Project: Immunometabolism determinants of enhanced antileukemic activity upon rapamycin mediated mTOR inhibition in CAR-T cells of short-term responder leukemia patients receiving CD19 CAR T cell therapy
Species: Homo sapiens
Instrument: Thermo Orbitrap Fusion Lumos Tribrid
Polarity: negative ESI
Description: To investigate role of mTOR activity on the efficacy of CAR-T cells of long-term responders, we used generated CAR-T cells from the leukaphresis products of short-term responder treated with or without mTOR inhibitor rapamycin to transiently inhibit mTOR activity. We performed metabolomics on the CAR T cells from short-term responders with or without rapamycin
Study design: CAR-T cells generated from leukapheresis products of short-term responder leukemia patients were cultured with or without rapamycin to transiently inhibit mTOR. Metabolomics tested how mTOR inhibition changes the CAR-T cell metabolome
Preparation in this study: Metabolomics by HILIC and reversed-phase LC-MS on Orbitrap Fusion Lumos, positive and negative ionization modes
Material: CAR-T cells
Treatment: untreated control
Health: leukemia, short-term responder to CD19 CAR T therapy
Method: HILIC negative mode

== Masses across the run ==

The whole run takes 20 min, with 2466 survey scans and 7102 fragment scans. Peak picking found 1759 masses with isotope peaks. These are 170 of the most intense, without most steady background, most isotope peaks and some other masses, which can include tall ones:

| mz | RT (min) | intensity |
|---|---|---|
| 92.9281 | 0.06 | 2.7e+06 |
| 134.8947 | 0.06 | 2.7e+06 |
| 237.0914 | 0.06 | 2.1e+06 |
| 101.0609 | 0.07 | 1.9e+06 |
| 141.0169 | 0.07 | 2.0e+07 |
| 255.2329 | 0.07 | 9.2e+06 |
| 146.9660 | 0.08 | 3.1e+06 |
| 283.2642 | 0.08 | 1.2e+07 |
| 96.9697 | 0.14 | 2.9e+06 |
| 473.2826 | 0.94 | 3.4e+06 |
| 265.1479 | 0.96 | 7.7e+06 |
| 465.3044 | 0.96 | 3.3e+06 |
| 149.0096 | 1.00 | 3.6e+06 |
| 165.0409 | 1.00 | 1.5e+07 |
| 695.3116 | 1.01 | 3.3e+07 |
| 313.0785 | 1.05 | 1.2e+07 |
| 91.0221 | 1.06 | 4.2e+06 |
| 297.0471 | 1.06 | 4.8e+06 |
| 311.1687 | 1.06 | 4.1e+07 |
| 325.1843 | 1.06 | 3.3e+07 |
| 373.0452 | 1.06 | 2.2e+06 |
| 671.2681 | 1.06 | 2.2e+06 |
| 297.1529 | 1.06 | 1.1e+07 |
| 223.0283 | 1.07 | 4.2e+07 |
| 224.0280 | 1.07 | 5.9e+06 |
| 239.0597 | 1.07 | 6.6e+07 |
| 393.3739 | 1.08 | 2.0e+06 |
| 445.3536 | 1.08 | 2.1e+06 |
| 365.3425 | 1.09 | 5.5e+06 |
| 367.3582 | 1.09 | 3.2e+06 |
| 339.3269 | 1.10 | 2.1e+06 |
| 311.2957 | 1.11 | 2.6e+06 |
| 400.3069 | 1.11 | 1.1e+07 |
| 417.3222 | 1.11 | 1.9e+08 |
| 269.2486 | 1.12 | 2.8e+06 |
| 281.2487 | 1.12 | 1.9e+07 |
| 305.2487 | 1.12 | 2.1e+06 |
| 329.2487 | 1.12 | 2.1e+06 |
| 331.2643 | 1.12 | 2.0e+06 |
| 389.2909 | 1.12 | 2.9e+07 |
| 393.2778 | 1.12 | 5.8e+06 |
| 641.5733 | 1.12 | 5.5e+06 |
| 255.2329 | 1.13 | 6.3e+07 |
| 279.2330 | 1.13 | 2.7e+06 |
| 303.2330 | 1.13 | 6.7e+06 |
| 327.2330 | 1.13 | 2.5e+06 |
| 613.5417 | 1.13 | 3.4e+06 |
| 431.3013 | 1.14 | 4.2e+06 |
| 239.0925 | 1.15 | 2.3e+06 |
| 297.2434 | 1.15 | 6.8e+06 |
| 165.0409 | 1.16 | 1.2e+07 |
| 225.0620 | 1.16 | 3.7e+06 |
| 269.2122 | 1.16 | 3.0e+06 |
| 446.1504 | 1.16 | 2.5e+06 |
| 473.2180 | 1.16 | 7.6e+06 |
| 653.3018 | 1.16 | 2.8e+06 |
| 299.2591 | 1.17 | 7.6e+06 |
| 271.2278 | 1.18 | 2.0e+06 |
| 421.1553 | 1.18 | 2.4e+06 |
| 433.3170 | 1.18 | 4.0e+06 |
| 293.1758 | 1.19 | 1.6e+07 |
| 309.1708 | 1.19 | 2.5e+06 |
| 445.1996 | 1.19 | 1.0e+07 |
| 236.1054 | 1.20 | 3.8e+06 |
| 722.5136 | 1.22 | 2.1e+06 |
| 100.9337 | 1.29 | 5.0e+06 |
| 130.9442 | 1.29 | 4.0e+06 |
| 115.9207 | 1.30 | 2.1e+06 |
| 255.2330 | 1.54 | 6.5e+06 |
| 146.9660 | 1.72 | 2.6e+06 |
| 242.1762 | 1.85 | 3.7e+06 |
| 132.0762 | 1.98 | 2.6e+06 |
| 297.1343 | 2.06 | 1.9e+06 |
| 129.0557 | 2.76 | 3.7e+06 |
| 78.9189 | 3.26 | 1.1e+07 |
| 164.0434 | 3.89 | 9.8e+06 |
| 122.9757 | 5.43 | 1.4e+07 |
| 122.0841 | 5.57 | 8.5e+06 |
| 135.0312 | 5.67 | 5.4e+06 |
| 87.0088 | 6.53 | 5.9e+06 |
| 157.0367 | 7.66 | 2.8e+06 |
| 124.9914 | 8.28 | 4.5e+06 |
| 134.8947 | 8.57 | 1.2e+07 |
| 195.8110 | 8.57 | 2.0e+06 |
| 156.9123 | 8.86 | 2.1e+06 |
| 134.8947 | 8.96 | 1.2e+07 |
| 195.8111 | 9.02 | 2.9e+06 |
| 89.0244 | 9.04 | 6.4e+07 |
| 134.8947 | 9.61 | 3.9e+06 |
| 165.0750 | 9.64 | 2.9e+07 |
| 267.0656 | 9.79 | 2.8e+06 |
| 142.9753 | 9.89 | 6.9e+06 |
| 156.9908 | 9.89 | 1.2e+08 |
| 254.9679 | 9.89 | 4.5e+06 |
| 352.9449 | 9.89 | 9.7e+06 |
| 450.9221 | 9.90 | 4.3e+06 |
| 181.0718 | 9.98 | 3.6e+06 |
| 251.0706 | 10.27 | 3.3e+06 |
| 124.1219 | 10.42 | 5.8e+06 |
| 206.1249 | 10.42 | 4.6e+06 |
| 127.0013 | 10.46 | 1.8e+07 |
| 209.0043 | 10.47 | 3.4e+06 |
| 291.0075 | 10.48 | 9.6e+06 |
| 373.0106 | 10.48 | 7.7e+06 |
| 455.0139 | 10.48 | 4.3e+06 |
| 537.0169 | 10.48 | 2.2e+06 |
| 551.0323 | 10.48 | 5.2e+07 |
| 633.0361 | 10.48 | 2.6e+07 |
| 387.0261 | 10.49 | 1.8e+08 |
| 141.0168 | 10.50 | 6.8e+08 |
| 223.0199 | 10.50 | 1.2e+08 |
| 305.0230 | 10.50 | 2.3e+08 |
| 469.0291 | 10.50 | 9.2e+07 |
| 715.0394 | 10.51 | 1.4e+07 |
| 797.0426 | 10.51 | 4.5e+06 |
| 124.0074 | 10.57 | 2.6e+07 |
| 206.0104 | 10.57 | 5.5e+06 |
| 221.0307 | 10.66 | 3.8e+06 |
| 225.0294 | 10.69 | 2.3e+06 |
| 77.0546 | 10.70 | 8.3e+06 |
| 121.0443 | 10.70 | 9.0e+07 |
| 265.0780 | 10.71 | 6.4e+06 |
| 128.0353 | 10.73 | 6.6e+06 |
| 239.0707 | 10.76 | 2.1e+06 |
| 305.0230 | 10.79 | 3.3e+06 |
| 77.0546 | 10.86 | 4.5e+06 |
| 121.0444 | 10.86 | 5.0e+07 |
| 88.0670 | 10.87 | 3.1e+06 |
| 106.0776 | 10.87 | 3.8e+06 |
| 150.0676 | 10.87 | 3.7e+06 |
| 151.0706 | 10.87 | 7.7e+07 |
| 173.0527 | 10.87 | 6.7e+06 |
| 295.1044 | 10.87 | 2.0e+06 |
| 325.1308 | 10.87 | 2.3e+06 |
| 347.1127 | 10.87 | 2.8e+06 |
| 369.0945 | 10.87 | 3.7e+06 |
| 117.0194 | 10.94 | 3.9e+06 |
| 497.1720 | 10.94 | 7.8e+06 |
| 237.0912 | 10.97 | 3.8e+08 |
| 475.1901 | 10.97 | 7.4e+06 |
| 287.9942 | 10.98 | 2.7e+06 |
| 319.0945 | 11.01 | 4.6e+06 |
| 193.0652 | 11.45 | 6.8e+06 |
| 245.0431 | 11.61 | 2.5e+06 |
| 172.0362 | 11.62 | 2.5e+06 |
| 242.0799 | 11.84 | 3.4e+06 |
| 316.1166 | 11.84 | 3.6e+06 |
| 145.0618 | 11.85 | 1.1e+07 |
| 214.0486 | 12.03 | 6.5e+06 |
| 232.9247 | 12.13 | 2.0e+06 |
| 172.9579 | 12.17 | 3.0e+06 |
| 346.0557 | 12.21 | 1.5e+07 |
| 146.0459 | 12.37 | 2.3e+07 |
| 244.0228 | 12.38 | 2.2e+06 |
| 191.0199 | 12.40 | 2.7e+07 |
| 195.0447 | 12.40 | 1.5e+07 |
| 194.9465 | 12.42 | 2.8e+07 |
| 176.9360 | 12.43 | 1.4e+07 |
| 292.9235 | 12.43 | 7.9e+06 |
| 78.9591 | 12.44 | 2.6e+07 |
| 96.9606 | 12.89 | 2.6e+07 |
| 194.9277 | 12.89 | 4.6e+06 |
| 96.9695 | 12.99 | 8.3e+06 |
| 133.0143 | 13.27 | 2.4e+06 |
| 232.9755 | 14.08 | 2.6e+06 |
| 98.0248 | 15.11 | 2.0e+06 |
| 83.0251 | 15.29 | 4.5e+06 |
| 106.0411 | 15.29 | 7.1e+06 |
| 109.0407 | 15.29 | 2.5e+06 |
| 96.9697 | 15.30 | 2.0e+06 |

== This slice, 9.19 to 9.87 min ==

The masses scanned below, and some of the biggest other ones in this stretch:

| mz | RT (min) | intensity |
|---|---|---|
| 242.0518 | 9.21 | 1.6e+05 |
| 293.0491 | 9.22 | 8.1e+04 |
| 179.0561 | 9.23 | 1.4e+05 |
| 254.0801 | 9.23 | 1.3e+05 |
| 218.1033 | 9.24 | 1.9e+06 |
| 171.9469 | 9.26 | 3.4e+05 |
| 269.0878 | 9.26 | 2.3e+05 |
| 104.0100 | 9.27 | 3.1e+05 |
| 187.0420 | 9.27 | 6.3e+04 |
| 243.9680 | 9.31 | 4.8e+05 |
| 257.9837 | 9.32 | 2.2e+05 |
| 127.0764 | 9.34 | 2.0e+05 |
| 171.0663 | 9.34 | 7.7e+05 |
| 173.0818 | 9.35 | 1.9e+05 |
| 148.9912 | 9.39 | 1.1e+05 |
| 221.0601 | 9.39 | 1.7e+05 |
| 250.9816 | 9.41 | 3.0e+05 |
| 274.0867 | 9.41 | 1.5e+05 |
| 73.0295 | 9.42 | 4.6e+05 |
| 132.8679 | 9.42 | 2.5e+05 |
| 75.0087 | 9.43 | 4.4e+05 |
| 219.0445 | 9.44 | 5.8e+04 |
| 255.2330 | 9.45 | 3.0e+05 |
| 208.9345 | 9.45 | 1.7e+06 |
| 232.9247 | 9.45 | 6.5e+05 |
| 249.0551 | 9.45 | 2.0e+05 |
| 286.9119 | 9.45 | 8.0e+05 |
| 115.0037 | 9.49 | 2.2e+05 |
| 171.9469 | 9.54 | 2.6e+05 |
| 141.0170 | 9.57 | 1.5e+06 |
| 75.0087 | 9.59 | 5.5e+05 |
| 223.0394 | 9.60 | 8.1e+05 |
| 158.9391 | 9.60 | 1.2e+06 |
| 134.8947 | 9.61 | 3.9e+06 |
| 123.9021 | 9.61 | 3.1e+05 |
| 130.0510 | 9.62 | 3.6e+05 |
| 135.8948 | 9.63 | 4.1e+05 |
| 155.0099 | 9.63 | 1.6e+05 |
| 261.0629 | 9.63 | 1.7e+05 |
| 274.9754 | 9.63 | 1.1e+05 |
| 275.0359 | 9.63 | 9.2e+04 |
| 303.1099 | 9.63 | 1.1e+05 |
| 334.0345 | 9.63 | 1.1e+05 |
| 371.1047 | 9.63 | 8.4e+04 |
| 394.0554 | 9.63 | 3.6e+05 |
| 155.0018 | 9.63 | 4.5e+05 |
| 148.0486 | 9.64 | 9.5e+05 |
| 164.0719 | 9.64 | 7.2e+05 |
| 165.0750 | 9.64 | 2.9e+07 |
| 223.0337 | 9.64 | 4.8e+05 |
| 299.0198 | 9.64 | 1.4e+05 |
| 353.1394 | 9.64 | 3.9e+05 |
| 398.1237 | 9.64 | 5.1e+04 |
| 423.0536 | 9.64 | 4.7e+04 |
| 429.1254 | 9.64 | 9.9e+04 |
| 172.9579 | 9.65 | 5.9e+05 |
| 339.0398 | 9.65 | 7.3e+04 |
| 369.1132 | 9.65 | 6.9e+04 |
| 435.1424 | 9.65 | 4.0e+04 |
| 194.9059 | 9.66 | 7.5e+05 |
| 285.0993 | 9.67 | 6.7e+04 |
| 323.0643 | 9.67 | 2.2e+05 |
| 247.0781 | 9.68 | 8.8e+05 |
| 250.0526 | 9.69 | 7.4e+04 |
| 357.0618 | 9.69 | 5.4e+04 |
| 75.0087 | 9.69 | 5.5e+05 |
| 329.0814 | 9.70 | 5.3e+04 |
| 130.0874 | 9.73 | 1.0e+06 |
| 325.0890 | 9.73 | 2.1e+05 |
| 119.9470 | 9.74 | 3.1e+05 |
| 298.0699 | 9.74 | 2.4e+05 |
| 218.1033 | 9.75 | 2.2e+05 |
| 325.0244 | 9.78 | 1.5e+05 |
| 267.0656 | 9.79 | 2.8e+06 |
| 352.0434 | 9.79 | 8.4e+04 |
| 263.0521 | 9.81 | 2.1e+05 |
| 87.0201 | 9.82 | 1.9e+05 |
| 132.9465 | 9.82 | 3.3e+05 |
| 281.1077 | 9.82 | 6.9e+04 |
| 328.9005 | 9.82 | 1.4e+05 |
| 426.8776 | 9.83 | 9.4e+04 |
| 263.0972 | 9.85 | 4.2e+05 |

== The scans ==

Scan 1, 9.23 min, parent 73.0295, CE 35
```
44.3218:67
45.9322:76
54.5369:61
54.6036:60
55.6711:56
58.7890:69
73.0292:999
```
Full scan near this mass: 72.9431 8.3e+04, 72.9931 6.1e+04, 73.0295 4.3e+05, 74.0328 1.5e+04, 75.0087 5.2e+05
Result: Composition C3H5O2-; not identified further. A better scan would help confirm this.

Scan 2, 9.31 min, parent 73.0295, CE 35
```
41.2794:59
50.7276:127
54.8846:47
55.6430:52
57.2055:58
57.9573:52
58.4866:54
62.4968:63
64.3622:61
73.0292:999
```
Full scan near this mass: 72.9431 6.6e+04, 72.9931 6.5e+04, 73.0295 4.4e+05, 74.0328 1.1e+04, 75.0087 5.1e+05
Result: Composition C3H5O2-; not identified further. A better scan would help confirm this.

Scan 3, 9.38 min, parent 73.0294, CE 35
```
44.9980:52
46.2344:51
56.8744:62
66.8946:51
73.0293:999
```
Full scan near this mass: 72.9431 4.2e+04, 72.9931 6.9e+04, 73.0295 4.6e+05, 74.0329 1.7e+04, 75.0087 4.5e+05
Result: Composition C3H5O2-; not identified further. A better scan would help confirm this.

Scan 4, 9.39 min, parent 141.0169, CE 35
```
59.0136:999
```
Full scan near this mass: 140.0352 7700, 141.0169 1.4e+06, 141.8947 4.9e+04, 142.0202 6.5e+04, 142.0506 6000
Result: Reads as salt cluster ion (C4H6O4Na-). Estimated probability 0.97.

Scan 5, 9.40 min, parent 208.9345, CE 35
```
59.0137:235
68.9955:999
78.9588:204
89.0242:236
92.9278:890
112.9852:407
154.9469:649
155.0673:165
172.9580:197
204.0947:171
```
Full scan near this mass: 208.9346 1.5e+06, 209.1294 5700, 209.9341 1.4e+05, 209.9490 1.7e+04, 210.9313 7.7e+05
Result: Precursor loses HCl to 172.9580.

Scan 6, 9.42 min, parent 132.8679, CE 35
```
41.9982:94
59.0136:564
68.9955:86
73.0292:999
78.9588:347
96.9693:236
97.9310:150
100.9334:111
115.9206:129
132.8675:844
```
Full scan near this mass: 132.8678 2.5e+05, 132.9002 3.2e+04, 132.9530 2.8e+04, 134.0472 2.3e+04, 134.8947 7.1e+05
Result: No confident match or formula.

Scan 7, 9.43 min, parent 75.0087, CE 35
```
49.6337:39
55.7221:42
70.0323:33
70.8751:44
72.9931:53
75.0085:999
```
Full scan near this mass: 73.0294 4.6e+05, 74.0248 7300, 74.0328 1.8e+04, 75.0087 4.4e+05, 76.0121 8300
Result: Tentative composition C2H3O3-.

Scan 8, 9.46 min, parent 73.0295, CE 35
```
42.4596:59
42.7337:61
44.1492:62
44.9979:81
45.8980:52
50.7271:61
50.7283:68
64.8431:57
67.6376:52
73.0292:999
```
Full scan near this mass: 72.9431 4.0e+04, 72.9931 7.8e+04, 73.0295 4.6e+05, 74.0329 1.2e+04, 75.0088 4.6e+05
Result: Composition C3H5O2-; not identified further. A better scan would help confirm this.

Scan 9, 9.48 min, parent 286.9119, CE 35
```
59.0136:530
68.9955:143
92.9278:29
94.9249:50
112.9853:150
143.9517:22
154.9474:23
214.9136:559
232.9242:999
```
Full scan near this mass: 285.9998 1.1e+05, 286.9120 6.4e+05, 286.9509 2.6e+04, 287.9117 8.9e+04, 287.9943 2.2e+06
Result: Likely inorganic or metal-containing ion. Estimated probability 0.80.

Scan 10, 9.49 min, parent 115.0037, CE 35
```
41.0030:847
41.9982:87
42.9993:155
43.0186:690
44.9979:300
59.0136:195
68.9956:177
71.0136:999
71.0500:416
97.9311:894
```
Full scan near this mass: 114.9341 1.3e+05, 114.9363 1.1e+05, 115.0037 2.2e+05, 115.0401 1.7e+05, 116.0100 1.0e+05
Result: Precursor loses CO2 to 71.0136, C2H2O3 to 41.0030. Fragments with one fitting formula: 71.0136 C3H3O2-, 59.0136 C2H3O2-, 43.0186 C2H3O-, 41.0030 C2HO-. The spectrum may be mixed.

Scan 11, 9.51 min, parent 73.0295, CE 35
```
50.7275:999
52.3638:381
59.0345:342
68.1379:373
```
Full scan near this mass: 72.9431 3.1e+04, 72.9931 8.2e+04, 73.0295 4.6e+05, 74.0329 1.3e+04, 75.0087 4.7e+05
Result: Composition C3H5O2-; not identified further. A better scan would help confirm this. Much of the strong signal is not assigned to this ion.

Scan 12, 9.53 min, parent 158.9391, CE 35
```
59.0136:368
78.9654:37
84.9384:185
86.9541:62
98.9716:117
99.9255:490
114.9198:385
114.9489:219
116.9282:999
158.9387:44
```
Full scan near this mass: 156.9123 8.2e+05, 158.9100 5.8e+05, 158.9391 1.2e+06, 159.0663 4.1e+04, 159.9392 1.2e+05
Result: Likely inorganic or metal-containing ion. Estimated probability 0.80.

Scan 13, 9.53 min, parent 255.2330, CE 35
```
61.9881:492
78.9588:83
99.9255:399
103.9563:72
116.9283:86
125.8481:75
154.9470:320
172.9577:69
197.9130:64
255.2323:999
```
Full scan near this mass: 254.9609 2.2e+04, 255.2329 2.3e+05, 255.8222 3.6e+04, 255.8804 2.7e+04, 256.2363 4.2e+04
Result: Composition C16H31O2-; not identified further. Much of the strong signal is not assigned to this ion.

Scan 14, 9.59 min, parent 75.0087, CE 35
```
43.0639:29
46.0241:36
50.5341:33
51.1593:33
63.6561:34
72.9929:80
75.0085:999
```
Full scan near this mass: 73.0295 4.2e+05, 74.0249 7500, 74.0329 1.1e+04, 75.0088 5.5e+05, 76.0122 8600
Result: Ion C2H3O3-, likely [M-H]- of C2H4O3; structure open.

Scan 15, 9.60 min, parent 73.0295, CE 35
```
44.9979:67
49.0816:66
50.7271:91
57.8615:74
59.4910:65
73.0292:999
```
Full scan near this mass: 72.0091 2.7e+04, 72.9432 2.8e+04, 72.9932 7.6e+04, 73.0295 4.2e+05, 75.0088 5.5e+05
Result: Composition C3H5O2-; not identified further. A better scan would help confirm this.

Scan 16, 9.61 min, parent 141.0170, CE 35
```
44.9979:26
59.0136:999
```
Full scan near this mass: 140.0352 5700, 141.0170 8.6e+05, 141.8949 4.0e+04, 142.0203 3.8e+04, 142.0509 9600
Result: Reads as salt cluster ion (C4H6O4Na-). Estimated probability 0.97.

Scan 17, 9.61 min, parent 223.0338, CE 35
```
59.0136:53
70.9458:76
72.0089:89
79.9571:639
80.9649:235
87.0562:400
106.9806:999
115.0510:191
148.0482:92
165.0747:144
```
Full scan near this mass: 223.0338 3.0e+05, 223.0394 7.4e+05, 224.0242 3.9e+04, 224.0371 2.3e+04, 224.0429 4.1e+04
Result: Fragments with one fitting formula: 115.0510 C4H7N2O2-, 87.0562 C3H7N2O-, 72.0089 C2H2NO2-, 59.0136 C2H3O2-. The spectrum may be mixed.

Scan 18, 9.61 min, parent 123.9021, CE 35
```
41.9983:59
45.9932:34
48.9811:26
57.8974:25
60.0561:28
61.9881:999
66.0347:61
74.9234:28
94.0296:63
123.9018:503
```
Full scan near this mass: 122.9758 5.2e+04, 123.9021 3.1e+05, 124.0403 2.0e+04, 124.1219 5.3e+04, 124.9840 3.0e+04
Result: Unknown.

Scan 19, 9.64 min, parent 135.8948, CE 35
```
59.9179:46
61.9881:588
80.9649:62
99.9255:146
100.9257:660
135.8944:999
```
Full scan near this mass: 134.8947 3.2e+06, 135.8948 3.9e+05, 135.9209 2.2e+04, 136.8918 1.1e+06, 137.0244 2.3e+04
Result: Likely inorganic or metal-containing ion. A better scan would help confirm this. Estimated probability 0.78.

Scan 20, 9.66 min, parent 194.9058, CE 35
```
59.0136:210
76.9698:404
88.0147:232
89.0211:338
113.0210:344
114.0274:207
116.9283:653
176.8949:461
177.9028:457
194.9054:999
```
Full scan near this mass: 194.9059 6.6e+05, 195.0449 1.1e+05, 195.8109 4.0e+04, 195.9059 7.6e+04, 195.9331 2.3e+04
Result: Reads as iron adduct ion (FeC2H3O5S-). Estimated probability 0.79.

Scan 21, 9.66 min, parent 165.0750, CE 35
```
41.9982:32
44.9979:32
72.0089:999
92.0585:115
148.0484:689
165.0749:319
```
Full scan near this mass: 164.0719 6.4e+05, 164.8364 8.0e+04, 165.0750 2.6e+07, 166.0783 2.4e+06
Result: Likely Phenylalanine, NC(Cc1ccccc1)C(=O)O (C9H11NO2, [M-H]-). The selected precursor is its M+1 isotope peak. Estimated probability 0.74.

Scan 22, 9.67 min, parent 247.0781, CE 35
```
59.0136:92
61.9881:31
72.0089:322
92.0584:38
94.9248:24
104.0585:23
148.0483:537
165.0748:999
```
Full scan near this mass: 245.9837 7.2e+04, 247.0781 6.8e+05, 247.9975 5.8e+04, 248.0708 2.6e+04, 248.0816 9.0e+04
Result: Fragments with one fitting formula: 59.0136 C2H3O2-.

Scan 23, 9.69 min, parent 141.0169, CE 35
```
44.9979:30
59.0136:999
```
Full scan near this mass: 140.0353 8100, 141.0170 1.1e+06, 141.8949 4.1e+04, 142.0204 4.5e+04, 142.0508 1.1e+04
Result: Reads as salt cluster ion (C4H6O4Na-). Estimated probability 0.97.

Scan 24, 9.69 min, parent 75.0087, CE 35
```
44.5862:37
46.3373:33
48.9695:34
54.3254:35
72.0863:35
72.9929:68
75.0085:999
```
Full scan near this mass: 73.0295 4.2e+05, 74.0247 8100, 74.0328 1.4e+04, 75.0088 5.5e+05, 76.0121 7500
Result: Ion C2H3O3-, likely [M-H]- of C2H4O3; structure open.

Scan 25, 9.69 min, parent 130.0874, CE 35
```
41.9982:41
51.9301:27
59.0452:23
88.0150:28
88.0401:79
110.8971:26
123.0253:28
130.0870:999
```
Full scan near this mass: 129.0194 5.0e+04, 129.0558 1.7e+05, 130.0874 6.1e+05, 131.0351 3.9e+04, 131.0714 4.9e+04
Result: Ion C6H12NO2-, likely [M-H]- of C6H13NO2; structure open.

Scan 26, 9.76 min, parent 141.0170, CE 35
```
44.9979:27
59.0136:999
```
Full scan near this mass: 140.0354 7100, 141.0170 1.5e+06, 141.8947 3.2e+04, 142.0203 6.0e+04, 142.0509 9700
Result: Composition C4H6NaO4-; not identified further. Another ion of the same compound would help confirm this. Estimated probability 0.97.
Assigned peaks:
  59.0136 C2H3O2- (loss of C2H3NaO2)

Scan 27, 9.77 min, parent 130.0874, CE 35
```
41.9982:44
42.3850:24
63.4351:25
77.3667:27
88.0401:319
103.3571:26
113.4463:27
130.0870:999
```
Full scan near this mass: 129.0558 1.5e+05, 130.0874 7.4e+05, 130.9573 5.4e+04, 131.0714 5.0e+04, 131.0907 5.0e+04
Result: Ion C6H12NO2-, likely [M-H]- of C6H13NO2; structure open. Estimated probability 0.92. Likely class: Carboxylic acids and derivatives. A better scan would help confirm this.
Assigned peaks:
  130.0870 C6H12NO2- (precursor)
  88.0401 C3H6NO2- (loss of C3H6)
  41.9982 CNO- (loss of C5H12O)
Chance of each structure for C6H13NO2 [M-H]-:
  2-(propan-2-ylamino)propanoic acid, CC(C)NC(C)C(=O)O (0.35)
  2-(propylamino)propanoic acid, CCCNC(C)C(=O)O (0.05)
  not listed (0.60)

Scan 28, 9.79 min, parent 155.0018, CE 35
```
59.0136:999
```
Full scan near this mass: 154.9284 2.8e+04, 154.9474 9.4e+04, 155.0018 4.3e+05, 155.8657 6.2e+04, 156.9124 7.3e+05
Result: Tentative composition C3H7O5S-. The call may need more than this one scan. Estimated probability 0.84.
Assigned peaks:
  59.0136 C2H3O2- (loss of CH4O3S)
Chance of each structure for C3H8O5S [M-H]-:
  LLQ, O=S(=O)(O)CC(O)CO (0.45)
  2,2-dihydroxypropane-1-sulfonic acid, CC(O)(O)CS(=O)(=O)O (0.03)
  not listed (0.52)

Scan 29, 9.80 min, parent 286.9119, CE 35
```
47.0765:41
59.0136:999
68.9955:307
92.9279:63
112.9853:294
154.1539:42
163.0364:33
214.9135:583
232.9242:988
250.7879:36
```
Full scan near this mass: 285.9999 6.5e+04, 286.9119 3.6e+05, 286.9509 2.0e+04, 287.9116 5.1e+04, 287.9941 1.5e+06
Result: Likely inorganic or metal-containing ion. Estimated probability 0.80.

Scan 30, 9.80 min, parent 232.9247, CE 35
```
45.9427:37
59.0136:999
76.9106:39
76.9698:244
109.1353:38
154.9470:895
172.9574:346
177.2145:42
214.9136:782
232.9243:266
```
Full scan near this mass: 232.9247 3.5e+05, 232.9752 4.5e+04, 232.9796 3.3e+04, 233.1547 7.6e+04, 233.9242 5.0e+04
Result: Likely inorganic or metal-containing ion. Estimated probability 0.80.

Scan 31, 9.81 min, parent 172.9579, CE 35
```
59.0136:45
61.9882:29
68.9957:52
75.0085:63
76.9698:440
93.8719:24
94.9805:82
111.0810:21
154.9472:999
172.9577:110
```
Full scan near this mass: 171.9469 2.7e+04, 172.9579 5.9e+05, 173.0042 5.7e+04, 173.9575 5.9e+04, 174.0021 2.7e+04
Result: Likely inorganic or metal-containing ion. Estimated probability 0.80.

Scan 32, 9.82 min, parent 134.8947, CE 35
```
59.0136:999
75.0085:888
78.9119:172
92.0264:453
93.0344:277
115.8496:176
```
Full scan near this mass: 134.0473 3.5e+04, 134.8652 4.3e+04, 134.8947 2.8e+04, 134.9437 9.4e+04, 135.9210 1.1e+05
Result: Unknown. The spectrum may be mixed.

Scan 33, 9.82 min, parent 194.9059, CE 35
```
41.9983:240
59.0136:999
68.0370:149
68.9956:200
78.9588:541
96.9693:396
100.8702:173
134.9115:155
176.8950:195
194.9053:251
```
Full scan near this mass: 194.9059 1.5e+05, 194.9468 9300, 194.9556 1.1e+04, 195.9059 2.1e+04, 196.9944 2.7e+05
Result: Precursor loses H2O to 176.8950.

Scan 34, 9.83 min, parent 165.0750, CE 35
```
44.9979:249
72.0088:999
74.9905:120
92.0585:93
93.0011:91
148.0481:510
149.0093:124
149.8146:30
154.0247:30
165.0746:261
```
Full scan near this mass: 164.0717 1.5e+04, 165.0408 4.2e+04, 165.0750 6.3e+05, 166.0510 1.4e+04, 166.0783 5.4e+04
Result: Likely Phenylalanine, NC(Cc1ccccc1)C(=O)O (C9H11NO2, [M-H]-). Estimated probability 0.74. Likely class: Carboxylic acids and derivatives. The selected precursor is its M+1 isotope peak.

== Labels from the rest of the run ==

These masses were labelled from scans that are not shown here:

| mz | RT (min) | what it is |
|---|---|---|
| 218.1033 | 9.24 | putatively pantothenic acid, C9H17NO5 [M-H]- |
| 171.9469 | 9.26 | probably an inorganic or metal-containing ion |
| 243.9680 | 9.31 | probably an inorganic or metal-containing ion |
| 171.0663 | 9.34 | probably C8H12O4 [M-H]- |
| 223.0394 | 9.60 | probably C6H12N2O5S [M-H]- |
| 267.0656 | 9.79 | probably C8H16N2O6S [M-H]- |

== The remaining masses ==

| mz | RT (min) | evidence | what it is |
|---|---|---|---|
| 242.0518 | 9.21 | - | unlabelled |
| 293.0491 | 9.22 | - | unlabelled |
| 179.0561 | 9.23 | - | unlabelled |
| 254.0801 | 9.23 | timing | probably [M+Cl]- of the molecule that gives 218.1033 (putatively pantothenic acid) |
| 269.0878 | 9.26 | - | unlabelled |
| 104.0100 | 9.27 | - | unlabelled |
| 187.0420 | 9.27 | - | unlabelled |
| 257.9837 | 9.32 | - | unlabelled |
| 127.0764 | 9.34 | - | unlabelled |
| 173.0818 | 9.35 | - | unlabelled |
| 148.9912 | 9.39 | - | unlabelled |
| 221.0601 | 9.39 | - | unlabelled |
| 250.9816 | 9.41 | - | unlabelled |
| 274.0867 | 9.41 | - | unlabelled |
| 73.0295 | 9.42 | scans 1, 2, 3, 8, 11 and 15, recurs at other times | probably C3H5O2- (perhaps background, or a peak's tail) |
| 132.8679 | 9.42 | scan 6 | unlabelled |
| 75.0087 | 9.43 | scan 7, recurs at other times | tentatively C2H3O3- (perhaps background, or a peak's tail) |
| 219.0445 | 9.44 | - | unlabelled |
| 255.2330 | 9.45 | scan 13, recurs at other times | probably C16H31O2- (the spectrum may be mixed) (perhaps background, or a peak's tail) |
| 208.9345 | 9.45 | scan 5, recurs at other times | unlabelled (perhaps background, or a peak's tail) |
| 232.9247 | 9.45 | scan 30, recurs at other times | probably an inorganic or metal-containing ion (perhaps background, or a peak's tail) |
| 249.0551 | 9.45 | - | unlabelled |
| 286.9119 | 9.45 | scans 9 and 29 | probably an inorganic or metal-containing ion |
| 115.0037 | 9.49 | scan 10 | unlabelled |
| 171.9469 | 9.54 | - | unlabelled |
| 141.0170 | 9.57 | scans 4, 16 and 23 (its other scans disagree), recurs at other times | probably a salt cluster ion (perhaps background, or a peak's tail) |
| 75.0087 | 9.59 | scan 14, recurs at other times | probably C2H4O3 [M-H]- (perhaps background, or a peak's tail) |
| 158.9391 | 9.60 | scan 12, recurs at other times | probably an inorganic or metal-containing ion (perhaps background, or a peak's tail) |
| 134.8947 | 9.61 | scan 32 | unlabelled |
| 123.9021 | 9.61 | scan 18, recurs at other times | unlabelled (perhaps background, or a peak's tail) |
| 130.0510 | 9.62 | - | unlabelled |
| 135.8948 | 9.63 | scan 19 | probably an inorganic or metal-containing ion |
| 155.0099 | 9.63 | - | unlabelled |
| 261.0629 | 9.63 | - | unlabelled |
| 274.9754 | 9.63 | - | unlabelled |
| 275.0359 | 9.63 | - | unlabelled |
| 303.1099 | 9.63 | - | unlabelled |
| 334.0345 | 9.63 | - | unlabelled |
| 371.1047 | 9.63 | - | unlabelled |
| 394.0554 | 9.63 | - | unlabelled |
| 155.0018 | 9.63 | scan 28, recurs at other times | tentatively C3H7O5S- (perhaps background, or a peak's tail) |
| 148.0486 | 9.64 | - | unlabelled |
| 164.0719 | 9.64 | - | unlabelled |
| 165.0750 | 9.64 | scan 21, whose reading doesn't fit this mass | unlabelled |
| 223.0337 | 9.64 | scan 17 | unlabelled |
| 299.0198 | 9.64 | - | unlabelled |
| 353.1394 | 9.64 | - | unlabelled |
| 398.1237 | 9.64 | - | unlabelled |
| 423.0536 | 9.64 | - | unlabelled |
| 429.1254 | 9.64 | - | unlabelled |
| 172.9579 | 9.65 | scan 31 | probably an inorganic or metal-containing ion |
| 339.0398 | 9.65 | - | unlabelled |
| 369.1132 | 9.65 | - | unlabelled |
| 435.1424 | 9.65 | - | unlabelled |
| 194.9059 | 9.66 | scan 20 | probably an iron adduct ion |
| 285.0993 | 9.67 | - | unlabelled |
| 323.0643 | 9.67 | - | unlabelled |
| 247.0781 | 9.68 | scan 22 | unlabelled |
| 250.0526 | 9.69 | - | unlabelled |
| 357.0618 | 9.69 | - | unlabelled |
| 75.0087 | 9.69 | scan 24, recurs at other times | probably C2H4O3 [M-H]- (perhaps background, or a peak's tail) |
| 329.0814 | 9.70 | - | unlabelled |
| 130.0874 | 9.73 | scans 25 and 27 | probably C6H13NO2 [M-H]- |
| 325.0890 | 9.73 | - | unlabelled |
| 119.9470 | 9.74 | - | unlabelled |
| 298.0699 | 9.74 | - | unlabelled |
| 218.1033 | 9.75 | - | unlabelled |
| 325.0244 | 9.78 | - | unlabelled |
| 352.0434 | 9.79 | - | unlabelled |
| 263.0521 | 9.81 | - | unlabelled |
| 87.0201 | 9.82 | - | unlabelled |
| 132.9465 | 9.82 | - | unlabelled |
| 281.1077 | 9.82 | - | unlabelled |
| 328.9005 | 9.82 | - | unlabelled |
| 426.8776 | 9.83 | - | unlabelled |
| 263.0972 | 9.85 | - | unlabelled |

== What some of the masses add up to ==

- At 9.24 min, 2 masses probably come from one molecule, putatively pantothenic acid (C9H17NO5): 218.1033 [M-H]- and 254.0801 [M+Cl]-.